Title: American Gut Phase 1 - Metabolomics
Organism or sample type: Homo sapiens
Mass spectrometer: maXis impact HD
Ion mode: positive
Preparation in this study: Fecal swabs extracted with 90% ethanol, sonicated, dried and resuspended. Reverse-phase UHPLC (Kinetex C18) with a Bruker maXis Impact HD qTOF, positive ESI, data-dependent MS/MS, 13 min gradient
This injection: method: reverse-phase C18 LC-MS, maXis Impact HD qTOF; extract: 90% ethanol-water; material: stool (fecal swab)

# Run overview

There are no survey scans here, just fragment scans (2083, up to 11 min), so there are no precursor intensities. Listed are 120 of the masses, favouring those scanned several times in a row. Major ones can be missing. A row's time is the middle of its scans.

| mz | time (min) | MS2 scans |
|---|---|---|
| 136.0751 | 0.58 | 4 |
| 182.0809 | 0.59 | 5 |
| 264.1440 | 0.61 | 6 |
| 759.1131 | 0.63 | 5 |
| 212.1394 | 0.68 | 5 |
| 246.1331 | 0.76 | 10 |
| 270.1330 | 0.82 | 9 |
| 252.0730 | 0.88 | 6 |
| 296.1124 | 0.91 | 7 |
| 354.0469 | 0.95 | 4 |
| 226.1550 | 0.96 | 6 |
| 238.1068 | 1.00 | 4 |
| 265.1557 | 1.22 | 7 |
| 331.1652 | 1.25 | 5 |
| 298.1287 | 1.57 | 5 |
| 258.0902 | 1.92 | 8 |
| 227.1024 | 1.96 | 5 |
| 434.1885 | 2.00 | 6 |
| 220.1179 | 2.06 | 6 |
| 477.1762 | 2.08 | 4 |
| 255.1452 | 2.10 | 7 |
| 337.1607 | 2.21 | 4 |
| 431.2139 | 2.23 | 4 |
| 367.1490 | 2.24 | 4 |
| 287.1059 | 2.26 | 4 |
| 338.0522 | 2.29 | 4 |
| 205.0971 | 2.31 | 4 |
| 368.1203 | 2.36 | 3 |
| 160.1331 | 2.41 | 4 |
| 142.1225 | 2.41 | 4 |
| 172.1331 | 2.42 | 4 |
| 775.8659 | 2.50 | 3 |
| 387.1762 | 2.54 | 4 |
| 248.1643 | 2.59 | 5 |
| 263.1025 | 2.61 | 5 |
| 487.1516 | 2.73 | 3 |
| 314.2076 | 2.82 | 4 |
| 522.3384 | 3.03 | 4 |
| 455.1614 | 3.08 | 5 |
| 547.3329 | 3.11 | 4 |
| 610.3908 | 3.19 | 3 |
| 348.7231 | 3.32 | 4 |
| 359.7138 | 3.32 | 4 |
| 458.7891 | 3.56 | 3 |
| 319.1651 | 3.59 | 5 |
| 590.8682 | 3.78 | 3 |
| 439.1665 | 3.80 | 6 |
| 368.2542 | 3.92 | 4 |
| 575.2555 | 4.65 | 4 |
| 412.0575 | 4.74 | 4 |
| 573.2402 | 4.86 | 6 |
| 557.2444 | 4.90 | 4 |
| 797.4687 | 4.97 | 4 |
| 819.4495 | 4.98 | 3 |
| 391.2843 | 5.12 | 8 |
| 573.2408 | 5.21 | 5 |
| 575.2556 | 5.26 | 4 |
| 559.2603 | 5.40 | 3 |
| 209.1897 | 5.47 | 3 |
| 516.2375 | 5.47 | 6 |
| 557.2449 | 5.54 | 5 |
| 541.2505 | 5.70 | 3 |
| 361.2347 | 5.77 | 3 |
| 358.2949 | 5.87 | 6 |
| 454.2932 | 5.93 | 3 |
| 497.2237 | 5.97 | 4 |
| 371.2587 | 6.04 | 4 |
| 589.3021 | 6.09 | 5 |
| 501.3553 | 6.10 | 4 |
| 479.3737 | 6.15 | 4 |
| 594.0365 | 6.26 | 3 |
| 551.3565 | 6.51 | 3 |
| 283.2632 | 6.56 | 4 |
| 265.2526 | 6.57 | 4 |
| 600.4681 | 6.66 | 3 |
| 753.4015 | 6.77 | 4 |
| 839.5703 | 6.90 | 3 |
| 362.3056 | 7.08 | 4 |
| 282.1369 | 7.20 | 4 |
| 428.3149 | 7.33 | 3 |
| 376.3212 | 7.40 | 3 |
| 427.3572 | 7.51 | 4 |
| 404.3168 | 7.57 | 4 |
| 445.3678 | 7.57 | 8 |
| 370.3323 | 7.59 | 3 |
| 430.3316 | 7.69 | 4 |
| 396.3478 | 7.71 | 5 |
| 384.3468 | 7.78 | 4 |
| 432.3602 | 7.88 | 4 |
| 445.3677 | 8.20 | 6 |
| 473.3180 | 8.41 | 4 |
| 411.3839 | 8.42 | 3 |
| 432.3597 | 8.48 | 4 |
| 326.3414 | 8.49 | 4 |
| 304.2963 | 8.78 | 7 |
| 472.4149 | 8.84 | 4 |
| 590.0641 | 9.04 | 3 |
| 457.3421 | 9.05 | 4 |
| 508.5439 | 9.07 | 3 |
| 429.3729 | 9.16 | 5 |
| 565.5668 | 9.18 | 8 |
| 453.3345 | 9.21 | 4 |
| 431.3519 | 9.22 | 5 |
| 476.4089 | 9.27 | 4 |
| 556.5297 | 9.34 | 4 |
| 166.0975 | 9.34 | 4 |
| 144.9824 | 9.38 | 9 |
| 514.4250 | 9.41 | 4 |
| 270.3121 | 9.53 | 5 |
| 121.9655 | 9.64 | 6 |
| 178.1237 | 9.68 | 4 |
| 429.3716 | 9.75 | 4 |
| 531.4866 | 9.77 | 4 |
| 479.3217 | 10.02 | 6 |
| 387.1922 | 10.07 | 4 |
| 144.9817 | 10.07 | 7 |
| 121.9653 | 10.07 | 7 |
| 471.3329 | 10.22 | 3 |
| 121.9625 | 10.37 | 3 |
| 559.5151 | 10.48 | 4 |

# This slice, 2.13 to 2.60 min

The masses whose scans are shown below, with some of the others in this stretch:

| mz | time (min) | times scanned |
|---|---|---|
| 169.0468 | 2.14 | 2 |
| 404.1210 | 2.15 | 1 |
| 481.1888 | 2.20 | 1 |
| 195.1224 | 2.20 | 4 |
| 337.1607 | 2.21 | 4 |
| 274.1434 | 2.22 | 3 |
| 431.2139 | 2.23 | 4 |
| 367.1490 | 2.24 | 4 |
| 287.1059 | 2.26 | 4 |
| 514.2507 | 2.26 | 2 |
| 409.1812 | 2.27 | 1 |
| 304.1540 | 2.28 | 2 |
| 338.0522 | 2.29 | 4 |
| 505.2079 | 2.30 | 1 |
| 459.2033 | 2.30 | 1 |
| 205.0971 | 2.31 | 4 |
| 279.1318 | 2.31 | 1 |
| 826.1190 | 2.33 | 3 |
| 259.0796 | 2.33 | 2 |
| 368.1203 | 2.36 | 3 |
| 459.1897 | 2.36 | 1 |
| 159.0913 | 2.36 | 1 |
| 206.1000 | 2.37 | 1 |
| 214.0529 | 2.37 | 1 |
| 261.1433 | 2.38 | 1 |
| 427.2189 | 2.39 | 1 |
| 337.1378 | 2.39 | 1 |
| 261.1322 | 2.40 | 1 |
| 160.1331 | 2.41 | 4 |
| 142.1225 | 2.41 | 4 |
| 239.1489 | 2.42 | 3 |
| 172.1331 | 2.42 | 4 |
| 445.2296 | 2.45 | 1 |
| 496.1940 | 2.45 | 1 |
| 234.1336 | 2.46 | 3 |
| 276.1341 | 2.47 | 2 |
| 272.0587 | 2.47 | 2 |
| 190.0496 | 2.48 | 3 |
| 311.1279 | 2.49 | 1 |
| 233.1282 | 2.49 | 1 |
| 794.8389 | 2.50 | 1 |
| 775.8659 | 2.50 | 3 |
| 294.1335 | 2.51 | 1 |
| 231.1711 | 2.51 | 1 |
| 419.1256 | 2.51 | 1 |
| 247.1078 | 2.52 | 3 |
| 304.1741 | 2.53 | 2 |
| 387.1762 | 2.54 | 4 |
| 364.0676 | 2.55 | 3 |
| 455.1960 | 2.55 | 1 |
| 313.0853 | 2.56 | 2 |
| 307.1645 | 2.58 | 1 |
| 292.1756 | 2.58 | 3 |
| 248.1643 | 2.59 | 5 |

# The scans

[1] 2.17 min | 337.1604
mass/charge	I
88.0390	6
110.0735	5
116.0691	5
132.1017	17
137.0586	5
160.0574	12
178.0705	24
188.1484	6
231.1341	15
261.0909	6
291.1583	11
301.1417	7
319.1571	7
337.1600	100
Small ions: 132.1017 C6H14NO2+, 88.0390 C3H6NO2+.

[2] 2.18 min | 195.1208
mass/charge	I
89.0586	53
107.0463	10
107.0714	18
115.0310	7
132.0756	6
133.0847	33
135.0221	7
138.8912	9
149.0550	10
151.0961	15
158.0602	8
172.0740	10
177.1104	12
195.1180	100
No annotation.

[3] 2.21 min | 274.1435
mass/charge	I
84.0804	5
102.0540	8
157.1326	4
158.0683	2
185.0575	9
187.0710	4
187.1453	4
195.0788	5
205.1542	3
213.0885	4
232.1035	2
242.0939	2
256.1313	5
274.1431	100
C16H20NO3+; most likely C16H19NO3 as [M+H]+. No structure assigned.

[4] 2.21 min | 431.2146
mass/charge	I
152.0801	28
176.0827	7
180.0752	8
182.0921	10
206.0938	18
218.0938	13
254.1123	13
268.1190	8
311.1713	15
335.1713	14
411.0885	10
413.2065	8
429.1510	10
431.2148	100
Tentative composition C18H31N4O8+. A better scan would help confirm this.

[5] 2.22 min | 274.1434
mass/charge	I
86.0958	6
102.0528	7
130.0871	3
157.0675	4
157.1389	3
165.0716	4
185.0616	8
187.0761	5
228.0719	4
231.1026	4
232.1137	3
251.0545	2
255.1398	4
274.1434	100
Tentative composition C16H20NO3+.

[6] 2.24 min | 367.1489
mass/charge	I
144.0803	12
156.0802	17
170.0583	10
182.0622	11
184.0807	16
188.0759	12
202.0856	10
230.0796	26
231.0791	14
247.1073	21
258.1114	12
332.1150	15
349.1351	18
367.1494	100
Tentative composition C17H23N2O7+.

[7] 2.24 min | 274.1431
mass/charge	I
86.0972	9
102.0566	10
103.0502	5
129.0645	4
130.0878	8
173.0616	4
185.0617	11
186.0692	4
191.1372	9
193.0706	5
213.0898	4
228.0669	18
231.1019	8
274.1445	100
Tentative composition C16H20NO3+. A better scan would help confirm this.

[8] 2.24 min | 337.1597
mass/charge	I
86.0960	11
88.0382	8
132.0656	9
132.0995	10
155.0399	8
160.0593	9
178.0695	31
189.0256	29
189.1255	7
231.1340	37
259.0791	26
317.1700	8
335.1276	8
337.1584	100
Small ions: 132.0656 C5H10NO3+, 86.0960 C5H12N+. Often a marker: 86.0960 (leucine or isoleucine immonium); isomers are possible.

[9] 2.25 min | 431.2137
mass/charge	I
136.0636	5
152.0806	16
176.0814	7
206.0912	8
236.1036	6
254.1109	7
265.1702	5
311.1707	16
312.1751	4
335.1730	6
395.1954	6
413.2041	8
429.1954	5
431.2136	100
Tentative composition C18H31N4O8+. (p = 0.50).
Peaks: 136.0636 = C7H8N2O+• | 152.0806 = C7H10N3O+ | 176.0814 = C9H10N3O+ | 206.0912 = C10H12N3O2+ | 236.1036 = C13H16O4+• | 311.1707 = C14H23N4O4+ (C4H8O4 lost) | 431.2136 = C18H31N4O8+ (precursor)

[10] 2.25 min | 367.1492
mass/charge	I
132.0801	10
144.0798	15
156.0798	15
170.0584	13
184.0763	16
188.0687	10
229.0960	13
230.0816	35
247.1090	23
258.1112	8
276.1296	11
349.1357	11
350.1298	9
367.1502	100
Small ions: 156.0798 C11H10N+, 144.0798 C10H10N+, 132.0801 C9H10N+.

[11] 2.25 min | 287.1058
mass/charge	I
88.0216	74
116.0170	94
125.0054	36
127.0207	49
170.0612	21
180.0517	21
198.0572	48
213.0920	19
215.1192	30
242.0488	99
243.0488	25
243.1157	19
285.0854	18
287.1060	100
Mass differences fit CO2 to 243.1157.

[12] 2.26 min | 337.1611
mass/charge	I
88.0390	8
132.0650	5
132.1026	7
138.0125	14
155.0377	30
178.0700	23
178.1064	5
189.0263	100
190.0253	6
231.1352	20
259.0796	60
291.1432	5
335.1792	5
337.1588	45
Small ions: 132.0650 C5H10NO3+, 88.0390 C3H6NO2+.

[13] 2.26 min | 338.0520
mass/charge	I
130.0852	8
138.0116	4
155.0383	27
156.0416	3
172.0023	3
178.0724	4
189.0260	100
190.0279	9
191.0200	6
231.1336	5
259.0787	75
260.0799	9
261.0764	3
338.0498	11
Best structure, with high confidence: famotidine, NC(N)=Nc1nc(CSCCC(N)=NS(N)(=O)=O)cs1 (C8H15N7O2S3, [M+H]+). (p = 0.94).
Chance of each structure for C8H15N7O2S3 [M+H]+: famotidine, NC(N)=Nc1nc(CSCCC(N)=NS(N)(=O)=O)cs1, p=0.94 | other, p=0.06
Peaks: 155.0383 = C5H7N4S+ (piece *Cc1csc(N=C(N)N)n1) | 189.0260 = C5H9N4S2+ (piece *SCc1csc(N=C(N)N)n1) | 259.0787 = C8H15N6S2+ (piece *N=C(N)CCSCc1csc(N=C(N)N)n1) | 338.0498 = C8H16N7O2S3+ (precursor)

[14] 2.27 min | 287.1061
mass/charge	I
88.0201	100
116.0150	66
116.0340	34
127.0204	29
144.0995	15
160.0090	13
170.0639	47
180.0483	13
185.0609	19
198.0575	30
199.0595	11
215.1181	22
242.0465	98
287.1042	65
Small ions: 116.0340 C4H6NO3+.

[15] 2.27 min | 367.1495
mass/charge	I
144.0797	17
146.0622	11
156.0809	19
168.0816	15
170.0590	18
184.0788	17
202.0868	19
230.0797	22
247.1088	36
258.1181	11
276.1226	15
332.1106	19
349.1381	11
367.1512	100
Ion formula C17H23N2O7+; adduct and structure open. (p = 0.95).
Peaks: 144.0797 = C10H10N+ | 156.0809 = C11H10N+ | 170.0590 = C11H8NO+ (C6H15NO6 lost) | 202.0868 = C12H12NO2+ (C5H11NO5 lost) | 230.0797 = C13H12NO3+ (C4H11NO4 lost) | 276.1226 = C15H18NO4+ (C2H5NO3 lost) | 332.1106 = C17H18NO6+ (H2O + NH3 lost) | 349.1381 = C17H21N2O6+ (H2O lost) | 367.1512 = C17H23N2O7+ (precursor)

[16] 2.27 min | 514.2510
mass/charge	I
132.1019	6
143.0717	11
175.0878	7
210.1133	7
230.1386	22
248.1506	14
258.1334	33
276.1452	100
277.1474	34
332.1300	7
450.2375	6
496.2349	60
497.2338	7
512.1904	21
Small ions: 132.1019 C6H14NO2+.

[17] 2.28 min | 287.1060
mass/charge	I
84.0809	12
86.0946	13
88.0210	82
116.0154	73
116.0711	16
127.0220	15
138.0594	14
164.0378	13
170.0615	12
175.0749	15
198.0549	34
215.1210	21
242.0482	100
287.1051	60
Tentative composition C12H19N2O4S+. (p = 0.55).
Peaks: 84.0809 = C5H10N+ | 88.0210 = C3H6NS+ (C9H13NO4 lost) | 116.0154 = C4H6NOS+ (C8H13NO3 lost) | 116.0711 = C5H10NO2+ (C7H9NO2S lost) | 164.0378 = C5H10NO3S+ (C7H9NO lost) | 175.0749 = C11H11O2+ | 215.1210 = C10H19N2OS+ (C2O3 lost) | 242.0482 = C10H12NO4S+ (C2H7N lost) | 287.1051 = C12H19N2O4S+ (precursor)

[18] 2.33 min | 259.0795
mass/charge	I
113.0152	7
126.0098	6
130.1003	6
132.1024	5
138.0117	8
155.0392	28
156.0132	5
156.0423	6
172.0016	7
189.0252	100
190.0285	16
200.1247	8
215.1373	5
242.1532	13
[M+H]+ of C8H14N6S2, probably N=C(N)CCSCc1csc(N=C(N)N)n1. (p = 0.70). Likely class: Azoles.
Chance of each structure for C8H14N6S2 [M+H]+: N=C(N)CCSCc1csc(N=C(N)N)n1, p=0.70 | other, p=0.30
Peaks: 138.0117 = C5H4N3S+ (C3H11N3S lost) | 155.0392 = C5H7N4S+ (piece *Cc1csc(N=C(N)N)n1) | 189.0252 = C5H9N4S2+ (piece *SCc1csc(N=C(N)N)n1)

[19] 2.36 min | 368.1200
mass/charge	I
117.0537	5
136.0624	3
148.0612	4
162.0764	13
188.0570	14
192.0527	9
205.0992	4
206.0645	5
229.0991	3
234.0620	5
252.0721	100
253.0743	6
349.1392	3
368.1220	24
C14H18N5O7+; most likely C14H17N5O7 as [M+H]+. No structure assigned. (p = 0.98).
Chance of each structure for C14H17N5O7 [M+H]+: O=C(O)CC(Nc1ncnc2c1ncn2C1CC(O)C(CO)O1)C(=O)O (in silico), p=0.21 | other, p=0.79
Peaks: 117.0537 = C5H9O3+ | 188.0570 = C8H6N5O+ (C6H12O6 lost) | 234.0620 = C9H8N5O3+ (C5H10O4 lost) | 252.0721 = C9H10N5O4+ (C5H8O3 lost) | 368.1220 = C14H18N5O7+ (precursor)

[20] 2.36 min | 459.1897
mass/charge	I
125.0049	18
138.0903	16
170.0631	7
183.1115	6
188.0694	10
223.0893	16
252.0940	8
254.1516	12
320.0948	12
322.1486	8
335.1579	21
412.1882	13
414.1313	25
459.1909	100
Mass differences fit C2H7N to 414.1313.

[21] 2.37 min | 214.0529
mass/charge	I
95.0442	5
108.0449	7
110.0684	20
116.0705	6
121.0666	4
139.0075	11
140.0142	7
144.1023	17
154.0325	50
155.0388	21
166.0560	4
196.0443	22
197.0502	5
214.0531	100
Tentative composition C9H12NO3S+. (p = 0.56).
Peaks: 108.0449 = C6H6NO+ (C3H6O2S lost) | 116.0705 = C5H10NO2+ (C4H2OS lost) | 139.0075 = C6H5NOS+• | 154.0325 = C7H8NOS+ (C2H4O2 lost) | 214.0531 = C9H12NO3S+ (precursor)

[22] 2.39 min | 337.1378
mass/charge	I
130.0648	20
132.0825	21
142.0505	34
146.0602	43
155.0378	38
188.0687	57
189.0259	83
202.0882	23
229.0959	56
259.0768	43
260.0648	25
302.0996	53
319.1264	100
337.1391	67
Mass differences fit H2O to 319.1264, H2O + NH3 to 302.0996. Small ions: 130.0648 C9H8N+. Often a marker: 130.0648 (indole methylene); isomers are possible.

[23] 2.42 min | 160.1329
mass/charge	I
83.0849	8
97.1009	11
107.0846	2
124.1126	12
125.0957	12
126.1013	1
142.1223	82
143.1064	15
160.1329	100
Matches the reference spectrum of Pregabalin. Formula C8H17NO2, ion [M+H]+, structure CC(C)CC(CN)CC(=O)O.
Peaks: 83.0849 = C6H11+ (C2H7NO2 lost) | 97.1009 = C7H13+ (CH5NO2 lost) | 124.1126 = C8H14N+ (2 H2O lost) | 125.0957 = C8H13O+ (H2O + NH3 lost) | 142.1223 = C8H16NO+ (H2O lost) | 143.1064 = C8H15O2+ (NH3 lost) | 160.1329 = C8H18NO2+ (precursor)

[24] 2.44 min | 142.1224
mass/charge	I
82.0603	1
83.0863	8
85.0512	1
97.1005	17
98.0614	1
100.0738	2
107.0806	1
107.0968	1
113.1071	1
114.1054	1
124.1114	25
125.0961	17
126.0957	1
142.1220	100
Comes out with scan 23, and together they fit one molecule, C8H17NO2, as [M+H]+ there and [M+H-H2O]+ here. The ion is then C8H16NO+.
Peaks: 83.0863 = C6H11+ (C2H5NO lost) | 97.1005 = C7H13+ (CH3NO lost) | 124.1114 = C8H14N+ (H2O lost) | 125.0961 = C8H13O+ (NH3 lost) | 142.1220 = C8H16NO+ (precursor)

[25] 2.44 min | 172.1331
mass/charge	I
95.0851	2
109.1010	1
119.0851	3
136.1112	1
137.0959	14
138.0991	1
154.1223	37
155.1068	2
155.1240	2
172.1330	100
C9H17NO2, seen as [M+H]+. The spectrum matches gabapentin, C1CCCC(CN)(CC(=O)O)C1 (MSI level 2).
Peaks: 119.0851 = C9H11+ (2 H2O + NH3 lost) | 136.1112 = C9H14N+ (2 H2O lost) | 137.0959 = C9H13O+ (H2O + NH3 lost) | 154.1223 = C9H16NO+ (H2O lost) | 155.1068 = C9H15O2+ (NH3 lost) | 172.1330 = C9H18NO2+ (precursor)

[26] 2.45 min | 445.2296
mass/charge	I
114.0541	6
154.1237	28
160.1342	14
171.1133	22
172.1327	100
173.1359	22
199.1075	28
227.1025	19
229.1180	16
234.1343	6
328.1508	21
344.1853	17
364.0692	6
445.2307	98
Small ions: 172.1327 C9H18NO2+, 114.0541 C5H8NO2+.

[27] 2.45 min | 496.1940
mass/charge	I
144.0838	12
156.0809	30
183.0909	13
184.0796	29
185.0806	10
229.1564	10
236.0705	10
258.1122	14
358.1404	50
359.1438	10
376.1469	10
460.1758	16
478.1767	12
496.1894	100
Small ions: 156.0809 C11H10N+.

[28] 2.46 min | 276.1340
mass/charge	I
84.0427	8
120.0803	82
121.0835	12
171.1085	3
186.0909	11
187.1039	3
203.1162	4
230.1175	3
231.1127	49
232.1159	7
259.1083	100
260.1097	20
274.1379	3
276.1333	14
Ion formula C14H18N3O3+; adduct and structure open. (p = 1.00).
Peaks: 120.0803 = C8H10N+ (C6H8N2O3 lost) | 186.0909 = C12H12NO+ (C2H6N2O2 lost) | 231.1127 = C13H15N2O2+ (CH3NO lost) | 276.1333 = C14H18N3O3+ (precursor)

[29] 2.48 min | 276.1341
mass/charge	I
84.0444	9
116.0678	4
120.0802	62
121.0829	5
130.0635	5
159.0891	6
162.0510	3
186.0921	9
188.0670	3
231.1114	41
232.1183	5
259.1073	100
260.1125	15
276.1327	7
Ion formula C14H18N3O3+; adduct and structure open. (p = 1.00).
Peaks: 84.0444 = C4H6NO+ (C10H12N2O2 lost) | 120.0802 = C8H10N+ (C6H8N2O3 lost) | 231.1114 = C13H15N2O2+ (CH3NO lost) | 259.1073 = C14H15N2O3+ (NH3 lost) | 276.1327 = C14H18N3O3+ (precursor)

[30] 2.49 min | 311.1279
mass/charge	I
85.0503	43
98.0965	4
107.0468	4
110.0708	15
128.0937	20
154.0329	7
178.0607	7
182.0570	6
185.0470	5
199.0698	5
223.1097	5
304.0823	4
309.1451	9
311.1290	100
Small ions: 110.0708 C5H8N3+, 98.0965 C6H12N+. Often a marker: 110.0708 (histidine immonium); isomers are possible.

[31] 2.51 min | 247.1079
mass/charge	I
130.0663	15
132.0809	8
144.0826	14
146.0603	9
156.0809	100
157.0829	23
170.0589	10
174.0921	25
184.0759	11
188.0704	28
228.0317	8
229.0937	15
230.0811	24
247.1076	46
C13H15N2O3+; most likely C13H14N2O3 as [M+H]+. No structure assigned. (p = 0.91).
Chance of each structure for C13H14N2O3 [M+H]+: O=C(O)C1Cc2c([nH]c3ccccc23)C(CO)N1, p=0.43 | 2-amino-5-(1H-indol-3-yl)-4-oxopentanoic acid, NC(CC(=O)Cc1c[nH]c2ccccc12)C(=O)O, p=0.04 | other, p=0.53
Peaks: 132.0809 = C9H10N+ (C4H5NO3 lost) | 146.0603 = C9H8NO+ (C4H7NO2 lost) | 156.0809 = C11H10N+ (C2H5NO3 lost) | 170.0589 = C11H8NO+ (C2H7NO2 lost) | 184.0759 = C12H10NO+ (CH5NO2 lost) | 188.0704 = C11H10NO2+ (C2H5NO lost) | 230.0811 = C13H12NO3+ (NH3 lost) | 247.1076 = C13H15N2O3+ (precursor)

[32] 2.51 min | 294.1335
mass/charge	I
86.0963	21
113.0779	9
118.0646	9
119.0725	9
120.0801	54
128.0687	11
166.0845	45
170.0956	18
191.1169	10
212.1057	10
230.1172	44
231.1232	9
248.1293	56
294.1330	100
C15H20NO5+; most likely C15H19NO5 as [M+H]+. No structure assigned.

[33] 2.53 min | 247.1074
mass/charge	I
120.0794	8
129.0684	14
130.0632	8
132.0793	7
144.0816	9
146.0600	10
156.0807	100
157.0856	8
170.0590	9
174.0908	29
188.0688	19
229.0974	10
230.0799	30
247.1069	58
C13H15N2O3+; most likely C13H14N2O3 as [M+H]+. No structure assigned. (p = 0.93).
Chance of each structure for C13H14N2O3 [M+H]+: O=C(O)C1Cc2c([nH]c3ccccc23)C(CO)N1, p=0.43 | 2-amino-5-(1H-indol-3-yl)-4-oxopentanoic acid, NC(CC(=O)Cc1c[nH]c2ccccc12)C(=O)O, p=0.04 | other, p=0.53
Peaks: 146.0600 = C9H8NO+ (C4H7NO2 lost) | 156.0807 = C11H10N+ (C2H5NO3 lost) | 170.0590 = C11H8NO+ (C2H7NO2 lost) | 174.0908 = C11H12NO+ (C2H3NO2 lost) | 229.0974 = C13H13N2O2+ (H2O lost) | 230.0799 = C13H12NO3+ (NH3 lost) | 247.1069 = C13H15N2O3+ (precursor)

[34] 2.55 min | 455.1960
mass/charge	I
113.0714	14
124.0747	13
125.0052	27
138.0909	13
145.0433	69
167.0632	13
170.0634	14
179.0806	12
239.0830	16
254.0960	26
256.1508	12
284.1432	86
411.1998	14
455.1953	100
Tentative composition C20H31N4O6S+. (p = 0.68).
Peaks: 113.0714 = C5H9N2O+ | 124.0747 = C7H10NO+ | 125.0052 = C6H5OS+ | 138.0909 = C8H12NO+ | 145.0433 = C5H9N2OS+ | 167.0632 = C8H11N2S+ | 170.0634 = C8H12NOS+ | 179.0806 = C9H11N2O2+ | 254.0960 = C11H16N3O2S+ | 256.1508 = C8H22N3O6+ (C12H9NS lost) | 455.1953 = C20H31N4O6S+ (precursor)

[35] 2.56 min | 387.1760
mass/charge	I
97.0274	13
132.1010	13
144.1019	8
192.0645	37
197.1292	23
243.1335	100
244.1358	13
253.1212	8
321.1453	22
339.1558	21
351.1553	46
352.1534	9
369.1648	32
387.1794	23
Tentative composition C17H27N2O8+. (p = 0.64).
Peaks: 97.0274 = C5H5O2+ | 132.1010 = C6H14NO2+ | 144.1019 = C7H14NO2+ | 192.0645 = C10H10NO3+ (C7H17NO5 lost) | 243.1335 = C11H19N2O4+ (C6H8O4 lost) | 351.1553 = C17H23N2O6+ (2 H2O lost) | 369.1648 = C17H25N2O7+ (H2O lost) | 387.1794 = C17H27N2O8+ (precursor)

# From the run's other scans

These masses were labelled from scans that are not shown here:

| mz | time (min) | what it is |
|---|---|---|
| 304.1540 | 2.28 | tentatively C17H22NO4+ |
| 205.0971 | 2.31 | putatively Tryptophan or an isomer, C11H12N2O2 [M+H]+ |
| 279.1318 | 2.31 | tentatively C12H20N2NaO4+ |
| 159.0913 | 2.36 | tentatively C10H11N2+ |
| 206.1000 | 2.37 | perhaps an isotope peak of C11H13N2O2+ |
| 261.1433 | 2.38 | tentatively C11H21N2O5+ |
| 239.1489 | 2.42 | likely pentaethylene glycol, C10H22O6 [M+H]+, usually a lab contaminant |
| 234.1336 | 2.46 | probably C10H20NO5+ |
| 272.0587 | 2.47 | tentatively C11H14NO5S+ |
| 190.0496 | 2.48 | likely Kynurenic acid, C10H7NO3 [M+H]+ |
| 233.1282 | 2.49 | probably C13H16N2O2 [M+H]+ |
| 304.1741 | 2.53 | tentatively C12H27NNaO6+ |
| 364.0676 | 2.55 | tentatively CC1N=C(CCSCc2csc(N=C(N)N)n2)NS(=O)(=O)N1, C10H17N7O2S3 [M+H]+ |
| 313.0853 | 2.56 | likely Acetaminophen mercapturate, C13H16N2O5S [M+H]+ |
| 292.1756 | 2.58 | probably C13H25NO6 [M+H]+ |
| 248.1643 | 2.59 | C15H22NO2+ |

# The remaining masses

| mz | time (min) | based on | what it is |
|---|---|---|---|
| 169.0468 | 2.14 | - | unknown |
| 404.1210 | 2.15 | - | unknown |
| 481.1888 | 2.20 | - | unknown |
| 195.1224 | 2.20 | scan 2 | unknown |
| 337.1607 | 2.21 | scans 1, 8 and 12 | unknown |
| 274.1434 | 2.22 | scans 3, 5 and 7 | probably C16H19NO3 [M+H]+ |
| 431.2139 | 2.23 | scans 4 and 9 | tentatively C18H31N4O8+ |
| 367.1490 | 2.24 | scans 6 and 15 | tentatively C17H23N2O7+ |
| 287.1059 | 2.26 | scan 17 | tentatively C12H19N2O4S+ |
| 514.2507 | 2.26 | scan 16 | unknown |
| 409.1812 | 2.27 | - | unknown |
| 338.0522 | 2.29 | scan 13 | famotidine, C8H15N7O2S3 [M+H]+ |
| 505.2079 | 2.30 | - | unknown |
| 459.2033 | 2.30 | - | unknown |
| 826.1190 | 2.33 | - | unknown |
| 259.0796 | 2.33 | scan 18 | likely N=C(N)CCSCc1csc(N=C(N)N)n1, C8H14N6S2 [M+H]+ |
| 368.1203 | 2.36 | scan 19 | probably C14H17N5O7 [M+H]+ |
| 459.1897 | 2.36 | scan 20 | unknown |
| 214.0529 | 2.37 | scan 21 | tentatively C9H12NO3S+ |
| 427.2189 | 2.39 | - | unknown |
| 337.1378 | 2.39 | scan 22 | unknown |
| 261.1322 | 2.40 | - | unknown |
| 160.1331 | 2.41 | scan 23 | putatively Pregabalin, C8H17NO2 [M+H]+ |
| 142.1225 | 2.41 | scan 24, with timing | probably [M+H-H2O]+ of the molecule that gives 160.1331 (putatively Pregabalin) |
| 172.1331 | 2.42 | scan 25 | putatively gabapentin, C9H17NO2 [M+H]+ |
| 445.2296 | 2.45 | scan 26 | unknown |
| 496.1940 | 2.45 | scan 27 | unknown |
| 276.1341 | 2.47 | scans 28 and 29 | C14H18N3O3+ |
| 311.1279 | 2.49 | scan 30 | unknown |
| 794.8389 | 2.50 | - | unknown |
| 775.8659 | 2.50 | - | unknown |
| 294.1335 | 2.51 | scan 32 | probably C15H19NO5 [M+H]+ |
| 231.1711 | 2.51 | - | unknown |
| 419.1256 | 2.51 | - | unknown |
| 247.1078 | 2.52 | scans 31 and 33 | probably C13H14N2O3 [M+H]+ |
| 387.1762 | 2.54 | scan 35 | tentatively C17H27N2O8+ |
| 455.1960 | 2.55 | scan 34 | tentatively C20H31N4O6S+ |
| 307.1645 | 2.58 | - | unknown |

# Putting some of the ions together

- At 2.41 min, 2 masses probably come from one molecule, putatively Pregabalin (C8H17NO2): 160.1331 [M+H]+ and 142.1225 [M+H-H2O]+.